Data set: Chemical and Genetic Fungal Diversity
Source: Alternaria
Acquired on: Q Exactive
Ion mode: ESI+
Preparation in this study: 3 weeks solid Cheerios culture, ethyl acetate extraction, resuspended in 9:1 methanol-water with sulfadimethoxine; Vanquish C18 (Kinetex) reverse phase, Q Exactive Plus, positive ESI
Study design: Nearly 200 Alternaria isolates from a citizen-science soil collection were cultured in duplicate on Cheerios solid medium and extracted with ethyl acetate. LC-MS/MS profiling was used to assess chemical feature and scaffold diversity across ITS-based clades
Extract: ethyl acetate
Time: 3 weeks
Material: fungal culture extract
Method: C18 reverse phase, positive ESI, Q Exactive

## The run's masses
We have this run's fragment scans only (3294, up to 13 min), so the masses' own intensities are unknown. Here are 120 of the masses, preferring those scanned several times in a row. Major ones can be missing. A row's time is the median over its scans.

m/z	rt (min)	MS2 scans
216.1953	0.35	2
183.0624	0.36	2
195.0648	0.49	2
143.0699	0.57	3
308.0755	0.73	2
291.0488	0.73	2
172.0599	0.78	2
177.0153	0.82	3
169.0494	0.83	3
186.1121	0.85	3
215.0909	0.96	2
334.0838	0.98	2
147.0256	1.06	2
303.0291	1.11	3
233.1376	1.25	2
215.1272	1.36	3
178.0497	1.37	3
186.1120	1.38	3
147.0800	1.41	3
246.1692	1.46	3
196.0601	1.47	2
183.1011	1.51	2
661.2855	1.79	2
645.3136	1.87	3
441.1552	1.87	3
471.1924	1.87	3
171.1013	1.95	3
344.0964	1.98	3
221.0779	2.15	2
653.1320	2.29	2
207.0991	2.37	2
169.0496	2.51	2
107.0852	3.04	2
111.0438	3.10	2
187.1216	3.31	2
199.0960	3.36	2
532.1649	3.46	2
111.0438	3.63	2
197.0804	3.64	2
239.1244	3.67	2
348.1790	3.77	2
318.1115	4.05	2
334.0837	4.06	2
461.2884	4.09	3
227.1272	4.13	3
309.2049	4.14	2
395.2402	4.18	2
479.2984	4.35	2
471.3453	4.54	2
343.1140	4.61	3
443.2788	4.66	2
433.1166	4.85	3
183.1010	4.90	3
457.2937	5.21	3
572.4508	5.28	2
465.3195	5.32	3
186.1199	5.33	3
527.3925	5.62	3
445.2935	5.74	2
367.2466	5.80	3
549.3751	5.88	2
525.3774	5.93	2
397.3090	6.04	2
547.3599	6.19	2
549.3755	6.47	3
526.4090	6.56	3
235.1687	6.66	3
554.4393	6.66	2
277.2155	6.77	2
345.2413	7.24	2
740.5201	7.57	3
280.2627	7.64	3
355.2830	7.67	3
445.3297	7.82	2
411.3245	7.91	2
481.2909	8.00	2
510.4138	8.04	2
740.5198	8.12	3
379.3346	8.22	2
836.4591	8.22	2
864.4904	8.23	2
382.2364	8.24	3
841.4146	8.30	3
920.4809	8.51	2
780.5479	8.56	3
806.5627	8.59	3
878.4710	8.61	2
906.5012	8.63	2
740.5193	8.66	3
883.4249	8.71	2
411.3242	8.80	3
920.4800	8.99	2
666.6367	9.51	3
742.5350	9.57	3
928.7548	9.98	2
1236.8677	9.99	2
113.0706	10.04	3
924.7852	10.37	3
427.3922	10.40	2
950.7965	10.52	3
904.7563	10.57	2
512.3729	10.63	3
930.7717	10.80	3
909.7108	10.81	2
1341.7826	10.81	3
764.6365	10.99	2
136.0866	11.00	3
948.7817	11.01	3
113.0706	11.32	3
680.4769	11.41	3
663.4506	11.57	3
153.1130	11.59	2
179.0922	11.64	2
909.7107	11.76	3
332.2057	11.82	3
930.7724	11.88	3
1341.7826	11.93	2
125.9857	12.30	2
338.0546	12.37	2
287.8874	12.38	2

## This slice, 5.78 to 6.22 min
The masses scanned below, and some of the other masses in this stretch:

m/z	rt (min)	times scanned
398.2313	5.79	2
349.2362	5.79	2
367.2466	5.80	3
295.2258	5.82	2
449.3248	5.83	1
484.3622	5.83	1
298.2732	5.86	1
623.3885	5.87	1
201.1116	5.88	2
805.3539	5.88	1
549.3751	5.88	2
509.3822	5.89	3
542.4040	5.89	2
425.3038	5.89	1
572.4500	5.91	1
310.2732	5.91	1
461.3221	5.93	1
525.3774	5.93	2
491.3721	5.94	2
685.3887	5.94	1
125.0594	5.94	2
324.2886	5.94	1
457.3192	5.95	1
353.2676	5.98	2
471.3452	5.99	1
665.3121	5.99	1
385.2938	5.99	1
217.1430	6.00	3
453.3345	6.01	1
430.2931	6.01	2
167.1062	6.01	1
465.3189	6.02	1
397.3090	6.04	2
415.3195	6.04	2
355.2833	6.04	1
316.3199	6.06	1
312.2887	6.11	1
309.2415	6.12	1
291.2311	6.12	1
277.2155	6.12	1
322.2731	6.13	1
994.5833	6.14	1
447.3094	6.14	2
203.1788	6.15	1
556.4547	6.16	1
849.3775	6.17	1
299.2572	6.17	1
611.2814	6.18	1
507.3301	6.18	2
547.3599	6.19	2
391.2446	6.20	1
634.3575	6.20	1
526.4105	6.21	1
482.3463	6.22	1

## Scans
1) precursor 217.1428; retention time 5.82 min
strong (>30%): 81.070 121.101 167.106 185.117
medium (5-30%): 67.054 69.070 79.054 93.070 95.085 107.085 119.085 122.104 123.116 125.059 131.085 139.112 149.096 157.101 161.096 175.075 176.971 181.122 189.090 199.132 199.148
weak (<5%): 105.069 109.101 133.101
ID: Ion C11H21O4+, likely [M+H]+ of C11H20O4; structure open. (p = 0.97).
Assigned peaks: 67.054 = C5H7+ | 69.070 = C5H9+ | 79.054 = C6H7+ | 81.070 = C6H9+ | 93.070 = C7H9+ | 95.085 = C7H11+ | 105.069 = C8H9+ | 107.085 = C8H11+ | 109.101 = C8H13+ | 119.085 = C9H11+ | 123.116 = C9H15+ | 131.085 = C10H11+ | 133.101 = C10H13+ | 139.112 = C9H15O+ | 149.096 = C10H13O+ | 167.106 = C10H15O2+ | 181.122 = C11H17O2+ | 185.117 = C10H17O3+ | 199.132 = C11H19O3+

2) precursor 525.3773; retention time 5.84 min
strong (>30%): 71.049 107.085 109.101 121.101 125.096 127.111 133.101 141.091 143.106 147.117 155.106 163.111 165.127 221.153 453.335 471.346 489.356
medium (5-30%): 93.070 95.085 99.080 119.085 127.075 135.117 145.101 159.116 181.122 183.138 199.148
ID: Ion C30H53O7+, likely [M+H]+ of C30H52O7; structure open. (p = 0.93).
Assigned peaks: 71.049 = C4H7O+ | 93.070 = C7H9+ | 95.085 = C7H11+ | 99.080 = C6H11O+ | 107.085 = C8H11+ | 109.101 = C8H13+ | 119.085 = C9H11+ | 125.096 = C8H13O+ | 127.075 = C7H11O2+ | 127.111 = C8H15O+ | 133.101 = C10H13+ | 135.117 = C10H15+ | 141.091 = C8H13O2+ | 143.106 = C8H15O2+ | 145.101 = C11H13+ | 147.117 = C11H15+ | 155.106 = C9H15O2+ | 159.116 = C12H15+ | 163.111 = C11H15O+ | 165.127 = C11H17O+ | 181.122 = C11H17O2+ | 183.138 = C11H19O2+ | 199.148 = C15H19+ | 221.153 = C14H21O2+ | 453.335 = C30H45O3+ | 471.346 = C30H47O4+ | 489.356 = C30H49O5+
Ranked candidates for C30H52O7 [M+H]+: Pseudodehydrothyrsiferol, C=C(CCC(O)C1(C)CCC(C(C)(C)O)O1)C1CCC2OC(C3(C)CCC(C(C)(C)O)O3)CCC2(C)O1: 8% | CC(CO)C1CCC(C)(C2CCC(C)(C3CCC(C4(C)CCC(C5(C)CCC(C(C)(C)O)O5)O4)O3)O2)O1: 3% | other: 89%

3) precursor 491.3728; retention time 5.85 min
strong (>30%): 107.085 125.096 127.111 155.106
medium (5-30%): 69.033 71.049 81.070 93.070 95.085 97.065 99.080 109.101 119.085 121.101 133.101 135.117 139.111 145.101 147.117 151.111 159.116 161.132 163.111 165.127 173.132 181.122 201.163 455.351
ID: Ion formula C30H51O5+; adduct and structure open. (p = 1.00). Class: Prenol lipids.
Assigned peaks: 69.033 = C4H5O+ | 71.049 = C4H7O+ | 81.070 = C6H9+ | 93.070 = C7H9+ | 95.085 = C7H11+ | 97.065 = C6H9O+ | 99.080 = C6H11O+ | 107.085 = C8H11+ | 109.101 = C8H13+ | 119.085 = C9H11+ | 125.096 = C8H13O+ | 127.111 = C8H15O+ | 133.101 = C10H13+ | 135.117 = C10H15+ | 139.111 = C9H15O+ | 145.101 = C11H13+ | 147.117 = C11H15+ | 151.111 = C10H15O+ | 155.106 = C9H15O2+ | 159.116 = C12H15+ | 161.132 = C12H17+ | 163.111 = C11H15O+ | 165.127 = C11H17O+ | 173.132 = C13H17+ | 181.122 = C11H17O2+ | 201.163 = C15H21+ | 455.351 = C30H47O3+

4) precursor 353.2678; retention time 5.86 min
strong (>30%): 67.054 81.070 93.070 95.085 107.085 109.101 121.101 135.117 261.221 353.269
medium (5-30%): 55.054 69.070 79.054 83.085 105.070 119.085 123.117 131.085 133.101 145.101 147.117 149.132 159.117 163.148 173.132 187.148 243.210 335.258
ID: [M+H]+ of MG 18:3, C21H36O4. (p = 0.93).
Assigned peaks: 55.054 = C4H7+ | 67.054 = C5H7+ | 69.070 = C5H9+ | 79.054 = C6H7+ | 81.070 = C6H9+ | 83.085 = C6H11+ | 93.070 = C7H9+ | 95.085 = C7H11+ | 105.070 = C8H9+ | 107.085 = C8H11+ | 109.101 = C8H13+ | 119.085 = C9H11+ | 123.117 = C9H15+ | 131.085 = C10H11+ | 133.101 = C10H13+ | 135.117 = C10H15+ | 145.101 = C11H13+ | 147.117 = C11H15+ | 149.132 = C11H17+ | 159.117 = C12H15+ | 163.148 = C12H19+ | 173.132 = C13H17+ | 187.148 = C14H19+ | 243.210 = C18H27+ | 261.221 = C18H29O+ | 335.258 = C21H35O3+ | 353.269 = C21H37O4+ precursor

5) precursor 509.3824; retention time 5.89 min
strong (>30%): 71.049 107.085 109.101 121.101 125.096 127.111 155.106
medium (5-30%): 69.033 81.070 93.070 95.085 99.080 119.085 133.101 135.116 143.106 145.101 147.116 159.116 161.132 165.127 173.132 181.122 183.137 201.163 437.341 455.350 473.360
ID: Ion C30H53O6+, likely [M+H]+ of C30H52O6; structure open. (p = 0.85).
Assigned peaks: 69.033 = C4H5O+ | 71.049 = C4H7O+ | 81.070 = C6H9+ | 93.070 = C7H9+ | 95.085 = C7H11+ | 99.080 = C6H11O+ | 107.085 = C8H11+ | 109.101 = C8H13+ | 119.085 = C9H11+ | 125.096 = C8H13O+ | 127.111 = C8H15O+ | 133.101 = C10H13+ | 135.116 = C10H15+ | 143.106 = C8H15O2+ | 145.101 = C11H13+ | 147.116 = C11H15+ | 155.106 = C9H15O2+ | 159.116 = C12H15+ | 161.132 = C12H17+ | 165.127 = C11H17O+ | 173.132 = C13H17+ | 181.122 = C11H17O2+ | 183.137 = C11H19O2+ | 201.163 = C15H21+ | 437.341 = C30H45O2+ | 455.350 = C30H47O3+ | 473.360 = C30H49O4+

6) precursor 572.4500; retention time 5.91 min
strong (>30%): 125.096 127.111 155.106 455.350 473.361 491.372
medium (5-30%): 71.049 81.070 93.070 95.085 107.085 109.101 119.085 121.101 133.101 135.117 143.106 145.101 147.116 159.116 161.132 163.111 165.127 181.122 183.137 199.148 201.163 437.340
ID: Ion C32H62NO7+, likely [M+NH4]+ of C32H58O7; structure open. (p = 0.95). Class: Prenol lipids.
Assigned peaks: 71.049 = C4H7O+ | 81.070 = C6H9+ | 93.070 = C7H9+ | 95.085 = C7H11+ | 107.085 = C8H11+ | 109.101 = C8H13+ | 119.085 = C9H11+ | 125.096 = C8H13O+ | 127.111 = C8H15O+ | 133.101 = C10H13+ | 135.117 = C10H15+ | 143.106 = C8H15O2+ | 145.101 = C11H13+ | 147.116 = C11H15+ | 155.106 = C9H15O2+ | 159.116 = C12H15+ | 161.132 = C12H17+ | 163.111 = C11H15O+ | 165.127 = C11H17O+ | 181.122 = C11H17O2+ | 183.137 = C11H19O2+ | 199.148 = C15H19+ | 201.163 = C15H21+ | 455.350 = C30H47O3+ | 473.361 = C30H49O4+ | 491.372 = C30H51O5+

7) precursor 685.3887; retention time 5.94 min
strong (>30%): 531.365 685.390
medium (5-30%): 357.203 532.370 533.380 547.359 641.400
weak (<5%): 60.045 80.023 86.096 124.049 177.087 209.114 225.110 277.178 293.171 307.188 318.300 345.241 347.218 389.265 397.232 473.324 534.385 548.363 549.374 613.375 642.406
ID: Neutral losses: CO2 to 641.400. Low-mass fragments fit 86.096 C5H12N+.

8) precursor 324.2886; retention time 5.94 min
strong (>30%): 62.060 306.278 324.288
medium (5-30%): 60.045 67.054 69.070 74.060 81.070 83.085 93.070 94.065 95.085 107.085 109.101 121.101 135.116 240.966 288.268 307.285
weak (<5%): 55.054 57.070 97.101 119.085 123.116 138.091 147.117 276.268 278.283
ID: Level 3: NAE 18:2 | C20H37NO2 | [M+H]+. Double-bond position and branching are not determined.
Assigned peaks: 55.054 = C4H7+ | 57.070 = C4H9+ | 60.045 = C2H6NO+ | 62.060 = C2H8NO+ | 67.054 = C5H7+ | 69.070 = C5H9+ | 74.060 = C3H8NO+ | 81.070 = C6H9+ | 83.085 = C6H11+ | 93.070 = C7H9+ | 94.065 = C6H8N+ | 95.085 = C7H11+ | 97.101 = C7H13+ | 107.085 = C8H11+ | 109.101 = C8H13+ | 119.085 = C9H11+ | 123.116 = C9H15+ | 135.116 = C10H15+ | 138.091 = C8H12NO+ | 276.268 = C19H34N+ | 278.283 = C19H36N+ | 288.268 = C20H34N+ | 306.278 = C20H36NO+ | 324.288 = C20H38NO2+ precursor

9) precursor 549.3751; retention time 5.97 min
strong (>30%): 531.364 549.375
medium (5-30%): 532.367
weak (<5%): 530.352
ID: Ion C30H54NaO7+, likely [M+Na]+ of C30H54O7; structure open. (p = 0.98).
Assigned peaks: 531.364 = C30H52NaO6+ | 549.375 = C30H54NaO7+ precursor
Ranked candidates for C30H54O7 [M+Na]+: CC(=CCCC=C(C)CC(O)C(O)C1(C)CCC(C(C)(C)O)O1)CCC(O)C1(C)CCC(C(C)(C)O)O1 (in silico): 4% | CC(C)C(CCC(C)C1CC(O)C2C1(C)CCC1C2(O)CC(O)C2(O)CC(O)CCC12C)C(O)C(C)O: 4% | CC(=CCCC(C)(O)C(O)CCC(C)=CCCC=C(C)CC(O)C(O)C(C)(O)CCC=C(C)CO)CO (in silico): 3% | other: 89%

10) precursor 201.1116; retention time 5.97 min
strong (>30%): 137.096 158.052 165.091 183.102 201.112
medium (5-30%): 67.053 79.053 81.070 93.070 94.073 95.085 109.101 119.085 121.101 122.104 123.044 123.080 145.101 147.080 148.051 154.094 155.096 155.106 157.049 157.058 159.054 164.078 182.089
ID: Ion C10H17O4+, likely [M+H]+ of C10H16O4; structure open. (p = 0.94).
Assigned peaks: 67.053 = C5H7+ | 79.053 = C6H7+ | 81.070 = C6H9+ | 93.070 = C7H9+ | 95.085 = C7H11+ | 109.101 = C8H13+ | 119.085 = C9H11+ | 123.044 = C7H7O2+ | 123.080 = C8H11O+ | 137.096 = C9H13O+ | 147.080 = C10H11O+ | 155.106 = C9H15O2+ | 157.049 = C7H9O4+ | 165.091 = C10H13O2+ | 183.102 = C10H15O3+ | 201.112 = C10H17O4+ precursor

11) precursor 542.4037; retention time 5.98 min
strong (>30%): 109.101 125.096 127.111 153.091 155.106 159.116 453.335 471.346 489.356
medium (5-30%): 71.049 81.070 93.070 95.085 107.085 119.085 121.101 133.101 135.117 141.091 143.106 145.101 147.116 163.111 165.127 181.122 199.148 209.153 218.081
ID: Appears at about the same time as scan 2, and together they fit one molecule, C30H52O7, as [M+H]+ there and [M+NH4]+ here. The ion is then C30H56NO7+.
Assigned peaks: 71.049 = C4H7O+ | 81.070 = C6H9+ | 93.070 = C7H9+ | 95.085 = C7H11+ | 107.085 = C8H11+ | 109.101 = C8H13+ | 119.085 = C9H11+ | 125.096 = C8H13O+ | 127.111 = C8H15O+ | 133.101 = C10H13+ | 135.117 = C10H15+ | 141.091 = C8H13O2+ | 143.106 = C8H15O2+ | 145.101 = C11H13+ | 147.116 = C11H15+ | 153.091 = C9H13O2+ | 155.106 = C9H15O2+ | 159.116 = C12H15+ | 163.111 = C11H15O+ | 165.127 = C11H17O+ | 181.122 = C11H17O2+ | 199.148 = C15H19+ | 209.153 = C13H21O2+ | 218.081 = C12H12NO3+ | 453.335 = C30H45O3+ | 471.346 = C30H47O4+ | 489.356 = C30H49O5+

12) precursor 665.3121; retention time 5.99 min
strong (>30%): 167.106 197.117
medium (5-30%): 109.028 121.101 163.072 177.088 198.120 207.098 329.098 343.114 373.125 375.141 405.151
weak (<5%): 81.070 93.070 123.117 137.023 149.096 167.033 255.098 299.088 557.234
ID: Formula candidates: C32H50NaO13+, score 0.29. Low-mass fragments fit 109.028 C6H5O2+.

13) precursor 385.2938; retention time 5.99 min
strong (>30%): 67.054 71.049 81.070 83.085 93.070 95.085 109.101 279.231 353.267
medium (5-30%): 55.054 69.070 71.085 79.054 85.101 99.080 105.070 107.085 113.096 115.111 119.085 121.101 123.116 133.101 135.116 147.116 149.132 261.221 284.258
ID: Best ion formula, uncertain: C22H41O5+. (p = 0.53).
Assigned peaks: 55.054 = C4H7+ | 67.054 = C5H7+ | 69.070 = C5H9+ | 71.049 = C4H7O+ | 71.085 = C5H11+ | 79.054 = C6H7+ | 81.070 = C6H9+ | 83.085 = C6H11+ | 85.101 = C6H13+ | 93.070 = C7H9+ | 95.085 = C7H11+ | 99.080 = C6H11O+ | 105.070 = C8H9+ | 107.085 = C8H11+ | 109.101 = C8H13+ | 113.096 = C7H13O+ | 115.111 = C7H15O+ | 119.085 = C9H11+ | 123.116 = C9H15+ | 133.101 = C10H13+ | 135.116 = C10H15+ | 147.116 = C11H15+ | 149.132 = C11H17+ | 279.231 = C18H31O2+ | 353.267 = C21H37O4+

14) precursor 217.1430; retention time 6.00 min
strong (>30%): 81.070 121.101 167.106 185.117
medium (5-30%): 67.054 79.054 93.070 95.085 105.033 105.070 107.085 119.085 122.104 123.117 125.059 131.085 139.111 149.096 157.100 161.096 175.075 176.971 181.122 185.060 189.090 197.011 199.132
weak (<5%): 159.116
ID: Ion C11H21O4+, likely [M+H]+ of C11H20O4; structure open. (p = 0.96).
Assigned peaks: 67.054 = C5H7+ | 79.054 = C6H7+ | 81.070 = C6H9+ | 93.070 = C7H9+ | 95.085 = C7H11+ | 105.033 = C7H5O+ | 105.070 = C8H9+ | 107.085 = C8H11+ | 119.085 = C9H11+ | 123.117 = C9H15+ | 131.085 = C10H11+ | 139.111 = C9H15O+ | 149.096 = C10H13O+ | 167.106 = C10H15O2+ | 181.122 = C11H17O2+ | 185.117 = C10H17O3+ | 199.132 = C11H19O3+

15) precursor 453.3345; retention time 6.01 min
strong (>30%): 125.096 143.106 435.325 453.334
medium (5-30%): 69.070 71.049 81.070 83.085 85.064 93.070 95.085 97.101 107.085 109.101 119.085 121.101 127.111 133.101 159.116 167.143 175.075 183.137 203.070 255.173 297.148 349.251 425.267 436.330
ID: Ion formula C30H45O3+; adduct and structure open. (p = 1.00).
Assigned peaks: 69.070 = C5H9+ | 71.049 = C4H7O+ | 81.070 = C6H9+ | 83.085 = C6H11+ | 85.064 = C5H9O+ | 93.070 = C7H9+ | 95.085 = C7H11+ | 97.101 = C7H13+ | 107.085 = C8H11+ | 109.101 = C8H13+ | 119.085 = C9H11+ | 125.096 = C8H13O+ | 127.111 = C8H15O+ | 133.101 = C10H13+ | 143.106 = C8H15O2+ | 159.116 = C12H15+ | 167.143 = C11H19O+ | 175.075 = C11H11O2+ | 183.137 = C11H19O2+ | 203.070 = C12H11O3+ | 255.173 = C18H23O+ | 297.148 = C19H21O3+ | 349.251 = C25H33O+ | 435.325 = C30H43O2+ | 453.334 = C30H45O3+ precursor

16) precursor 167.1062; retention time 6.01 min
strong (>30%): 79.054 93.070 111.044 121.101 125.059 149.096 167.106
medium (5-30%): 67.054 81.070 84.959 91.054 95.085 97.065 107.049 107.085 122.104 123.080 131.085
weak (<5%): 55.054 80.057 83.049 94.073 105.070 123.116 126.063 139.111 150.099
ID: Ion formula C10H15O2+; adduct and structure open. (p = 1.00).
Assigned peaks: 67.054 = C5H7+ | 79.054 = C6H7+ | 81.070 = C6H9+ | 91.054 = C7H7+ | 93.070 = C7H9+ | 95.085 = C7H11+ | 97.065 = C6H9O+ | 107.049 = C7H7O+ | 107.085 = C8H11+ | 111.044 = C6H7O2+ | 123.080 = C8H11O+ | 125.059 = C7H9O2+ | 131.085 = C10H11+ | 149.096 = C10H13O+ | 167.106 = C10H15O2+ precursor

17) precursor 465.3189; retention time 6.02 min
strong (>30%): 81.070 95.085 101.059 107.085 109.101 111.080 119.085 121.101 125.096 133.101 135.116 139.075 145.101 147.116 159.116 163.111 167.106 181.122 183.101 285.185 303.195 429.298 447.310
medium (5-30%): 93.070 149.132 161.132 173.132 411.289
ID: Ion formula C27H45O6+; adduct and structure open. (p = 0.99).
Assigned peaks: 81.070 = C6H9+ | 93.070 = C7H9+ | 95.085 = C7H11+ | 101.059 = C5H9O2+ | 107.085 = C8H11+ | 109.101 = C8H13+ | 111.080 = C7H11O+ | 119.085 = C9H11+ | 125.096 = C8H13O+ | 133.101 = C10H13+ | 135.116 = C10H15+ | 139.075 = C8H11O2+ | 145.101 = C11H13+ | 147.116 = C11H15+ | 149.132 = C11H17+ | 159.116 = C12H15+ | 161.132 = C12H17+ | 163.111 = C11H15O+ | 167.106 = C10H15O2+ | 173.132 = C13H17+ | 181.122 = C11H17O2+ | 183.101 = C10H15O3+ | 303.195 = C19H27O3+ | 411.289 = C27H39O3+ | 429.298 = C27H41O4+ | 447.310 = C27H43O5+

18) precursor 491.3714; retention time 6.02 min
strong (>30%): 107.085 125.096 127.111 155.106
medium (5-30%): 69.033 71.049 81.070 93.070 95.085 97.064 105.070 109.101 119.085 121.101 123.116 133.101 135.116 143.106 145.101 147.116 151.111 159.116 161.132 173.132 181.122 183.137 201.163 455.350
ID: Ion formula C30H51O5+; adduct and structure open. (p = 1.00). Class: Prenol lipids.
Assigned peaks: 69.033 = C4H5O+ | 71.049 = C4H7O+ | 81.070 = C6H9+ | 93.070 = C7H9+ | 95.085 = C7H11+ | 97.064 = C6H9O+ | 105.070 = C8H9+ | 107.085 = C8H11+ | 109.101 = C8H13+ | 119.085 = C9H11+ | 123.116 = C9H15+ | 125.096 = C8H13O+ | 127.111 = C8H15O+ | 133.101 = C10H13+ | 135.116 = C10H15+ | 143.106 = C8H15O2+ | 145.101 = C11H13+ | 147.116 = C11H15+ | 151.111 = C10H15O+ | 155.106 = C9H15O2+ | 159.116 = C12H15+ | 161.132 = C12H17+ | 173.132 = C13H17+ | 181.122 = C11H17O2+ | 183.137 = C11H19O2+ | 201.163 = C15H21+ | 455.350 = C30H47O3+

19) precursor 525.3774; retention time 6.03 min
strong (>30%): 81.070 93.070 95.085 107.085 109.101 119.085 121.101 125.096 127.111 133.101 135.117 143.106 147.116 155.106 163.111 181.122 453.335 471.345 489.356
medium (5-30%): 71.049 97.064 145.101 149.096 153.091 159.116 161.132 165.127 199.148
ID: Ion C30H53O7+, likely [M+H]+ of C30H52O7; structure open. (p = 0.96). Class: Prenol lipids.
Assigned peaks: 71.049 = C4H7O+ | 81.070 = C6H9+ | 93.070 = C7H9+ | 95.085 = C7H11+ | 97.064 = C6H9O+ | 107.085 = C8H11+ | 109.101 = C8H13+ | 119.085 = C9H11+ | 125.096 = C8H13O+ | 127.111 = C8H15O+ | 133.101 = C10H13+ | 135.117 = C10H15+ | 143.106 = C8H15O2+ | 145.101 = C11H13+ | 147.116 = C11H15+ | 149.096 = C10H13O+ | 153.091 = C9H13O2+ | 155.106 = C9H15O2+ | 159.116 = C12H15+ | 161.132 = C12H17+ | 163.111 = C11H15O+ | 165.127 = C11H17O+ | 181.122 = C11H17O2+ | 199.148 = C15H19+ | 453.335 = C30H45O3+ | 471.345 = C30H47O4+ | 489.356 = C30H49O5+
Ranked candidates for C30H52O7 [M+H]+: Pseudodehydrothyrsiferol, C=C(CCC(O)C1(C)CCC(C(C)(C)O)O1)C1CCC2OC(C3(C)CCC(C(C)(C)O)O3)CCC2(C)O1: 8% | CC(CO)C1CCC(C)(C2CCC(C)(C3CCC(C4(C)CCC(C5(C)CCC(C(C)(C)O)O5)O4)O3)O2)O1: 3% | other: 89%

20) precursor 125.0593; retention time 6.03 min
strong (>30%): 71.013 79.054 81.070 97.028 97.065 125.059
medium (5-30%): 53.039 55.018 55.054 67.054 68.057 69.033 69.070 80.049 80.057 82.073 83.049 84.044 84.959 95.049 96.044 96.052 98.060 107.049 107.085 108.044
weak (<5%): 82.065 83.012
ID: Ion formula C7H9O2+; adduct and structure open. (p = 1.00).
Assigned peaks: 53.039 = C4H5+ | 55.018 = C3H3O+ | 55.054 = C4H7+ | 67.054 = C5H7+ | 69.033 = C4H5O+ | 69.070 = C5H9+ | 71.013 = C3H3O2+ | 79.054 = C6H7+ | 81.070 = C6H9+ | 83.049 = C5H7O+ | 95.049 = C6H7O+ | 97.028 = C5H5O2+ | 97.065 = C6H9O+ | 107.049 = C7H7O+ | 125.059 = C7H9O2+ precursor

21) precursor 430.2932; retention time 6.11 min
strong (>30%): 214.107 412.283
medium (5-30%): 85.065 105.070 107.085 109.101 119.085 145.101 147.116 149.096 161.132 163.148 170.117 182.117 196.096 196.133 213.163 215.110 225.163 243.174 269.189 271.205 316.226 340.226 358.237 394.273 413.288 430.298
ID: Level 2: C26H39NO4 | [M+H]+ | C1(C)(C2C=CC3CC(C)CC(C)C3C2C(=O)c2c(O)c(C(C)CC)n(C)c2O)OC1C Regioisomers cannot be ruled out by MS2.
Assigned peaks: 105.070 = C8H9+ | 107.085 = C8H11+ | 109.101 = C8H13+ | 119.085 = C9H11+ | 145.101 = C11H13+ | 147.116 = C11H15+ | 161.132 = C12H17+ | 163.148 = C12H19+ | 170.117 = C9H16NO2+ | 182.117 = C10H16NO2+ | 196.096 = C10H14NO3+ | 196.133 = C11H18NO2+ | 213.163 = C16H21+ | 214.107 = C10H16NO4+ | 225.163 = C17H21+ | 243.174 = C17H23O+ | 316.226 = C20H30NO2+ | 340.226 = C22H30NO2+ | 358.237 = C22H32NO3+ | 394.273 = C26H36NO2+ | 412.283 = C26H38NO3+ | 430.298 = C26H40NO4+ precursor

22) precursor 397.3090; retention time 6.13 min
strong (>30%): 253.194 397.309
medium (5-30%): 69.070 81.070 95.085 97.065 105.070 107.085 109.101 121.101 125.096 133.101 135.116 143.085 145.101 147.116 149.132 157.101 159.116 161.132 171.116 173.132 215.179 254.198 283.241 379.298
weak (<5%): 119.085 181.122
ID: Ion formula C27H41O2+; adduct and structure open. (p = 1.00).
Assigned peaks: 69.070 = C5H9+ | 81.070 = C6H9+ | 95.085 = C7H11+ | 97.065 = C6H9O+ | 105.070 = C8H9+ | 107.085 = C8H11+ | 109.101 = C8H13+ | 119.085 = C9H11+ | 125.096 = C8H13O+ | 133.101 = C10H13+ | 135.116 = C10H15+ | 143.085 = C11H11+ | 145.101 = C11H13+ | 147.116 = C11H15+ | 149.132 = C11H17+ | 157.101 = C12H13+ | 159.116 = C12H15+ | 161.132 = C12H17+ | 171.116 = C13H15+ | 173.132 = C13H17+ | 181.122 = C11H17O2+ | 215.179 = C16H23+ | 253.194 = C19H25+ | 283.241 = C21H31+ | 379.298 = C27H39O+ | 397.309 = C27H41O2+ precursor

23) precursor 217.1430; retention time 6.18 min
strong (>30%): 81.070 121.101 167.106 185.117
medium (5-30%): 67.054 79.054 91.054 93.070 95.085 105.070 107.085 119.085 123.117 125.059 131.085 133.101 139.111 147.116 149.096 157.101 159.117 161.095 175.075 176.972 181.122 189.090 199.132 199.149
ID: Ion C11H21O4+, likely [M+H]+ of C11H20O4; structure open. (p = 0.97).
Assigned peaks: 67.054 = C5H7+ | 79.054 = C6H7+ | 81.070 = C6H9+ | 91.054 = C7H7+ | 93.070 = C7H9+ | 95.085 = C7H11+ | 105.070 = C8H9+ | 107.085 = C8H11+ | 119.085 = C9H11+ | 123.117 = C9H15+ | 131.085 = C10H11+ | 133.101 = C10H13+ | 139.111 = C9H15O+ | 149.096 = C10H13O+ | 167.106 = C10H15O2+ | 181.122 = C11H17O2+ | 185.117 = C10H17O3+ | 199.132 = C11H19O3+

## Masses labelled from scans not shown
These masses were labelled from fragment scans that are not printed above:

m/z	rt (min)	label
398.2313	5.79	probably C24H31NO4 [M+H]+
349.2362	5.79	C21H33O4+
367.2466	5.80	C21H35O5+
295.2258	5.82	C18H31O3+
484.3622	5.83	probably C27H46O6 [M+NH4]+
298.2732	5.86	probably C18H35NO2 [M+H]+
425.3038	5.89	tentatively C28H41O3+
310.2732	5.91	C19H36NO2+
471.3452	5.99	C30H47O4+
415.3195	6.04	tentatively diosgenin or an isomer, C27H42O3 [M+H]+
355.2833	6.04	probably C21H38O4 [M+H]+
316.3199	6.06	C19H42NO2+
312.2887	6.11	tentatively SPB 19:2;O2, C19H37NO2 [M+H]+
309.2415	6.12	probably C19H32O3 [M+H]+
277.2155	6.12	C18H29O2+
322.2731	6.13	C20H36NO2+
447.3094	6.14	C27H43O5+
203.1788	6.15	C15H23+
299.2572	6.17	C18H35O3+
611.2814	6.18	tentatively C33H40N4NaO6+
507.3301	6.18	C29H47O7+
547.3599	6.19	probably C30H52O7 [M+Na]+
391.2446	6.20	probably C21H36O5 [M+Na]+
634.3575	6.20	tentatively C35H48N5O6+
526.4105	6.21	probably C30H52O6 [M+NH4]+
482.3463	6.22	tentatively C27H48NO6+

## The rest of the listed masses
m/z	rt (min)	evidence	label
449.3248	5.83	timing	probably [M+H-H2O]+ of the molecule that gives 484.3622 (C27H46O6)
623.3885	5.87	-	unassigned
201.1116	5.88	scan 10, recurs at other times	probably C10H16O4 [M+H]+ (perhaps background, or a peak's tail)
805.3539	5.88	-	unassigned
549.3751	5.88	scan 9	probably C30H54O7 [M+Na]+
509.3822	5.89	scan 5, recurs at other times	probably C30H52O6 [M+H]+ (perhaps background, or a peak's tail)
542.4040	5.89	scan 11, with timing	probably [M+NH4]+ of the molecule that gives 525.3774 (C30H52O7)
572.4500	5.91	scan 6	probably C32H58O7 [M+NH4]+
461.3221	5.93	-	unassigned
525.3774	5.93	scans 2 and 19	probably C30H52O7 [M+H]+
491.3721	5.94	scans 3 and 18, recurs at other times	C30H51O5+ (perhaps background, or a peak's tail)
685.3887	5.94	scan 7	unassigned
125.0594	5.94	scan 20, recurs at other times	C7H9O2+ (perhaps background, or a peak's tail)
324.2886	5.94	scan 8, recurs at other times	NAE 18:2, C20H37NO2 [M+H]+ (perhaps background, or a peak's tail)
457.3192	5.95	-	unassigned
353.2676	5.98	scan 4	MG 18:3, C21H36O4 [M+H]+
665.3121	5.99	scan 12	unassigned
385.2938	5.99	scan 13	tentatively C22H41O5+
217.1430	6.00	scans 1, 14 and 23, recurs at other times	probably C11H20O4 [M+H]+ (perhaps background, or a peak's tail)
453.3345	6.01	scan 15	C30H45O3+
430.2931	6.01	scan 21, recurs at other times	putatively CCC(C)c1c(O)c(C(=O)C2C3C(C)CC(C)CC3C=CC2C2(C)OC2C)c(O)n1C, C26H39NO4 [M+H]+ (perhaps background, or a peak's tail)
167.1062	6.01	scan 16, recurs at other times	C10H15O2+ (perhaps background, or a peak's tail)
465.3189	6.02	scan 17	C27H45O6+
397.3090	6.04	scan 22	C27H41O2+
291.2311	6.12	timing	probably [M+H-H2O]+ of the molecule that gives 309.2415 (C19H32O3)
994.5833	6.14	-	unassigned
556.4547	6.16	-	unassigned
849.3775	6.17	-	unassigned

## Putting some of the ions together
- At 5.83 min, 2 masses probably come from one molecule, C27H46O6: 484.3622 [M+NH4]+ and 449.3248 [M+H-H2O]+.
- At 5.93 min, 2 masses probably come from one molecule, C30H52O7: 525.3774 [M+H]+ and 542.4040 [M+NH4]+.
- At 6.12 min, 2 masses probably come from one molecule, C19H32O3: 309.2415 [M+H]+ and 291.2311 [M+H-H2O]+.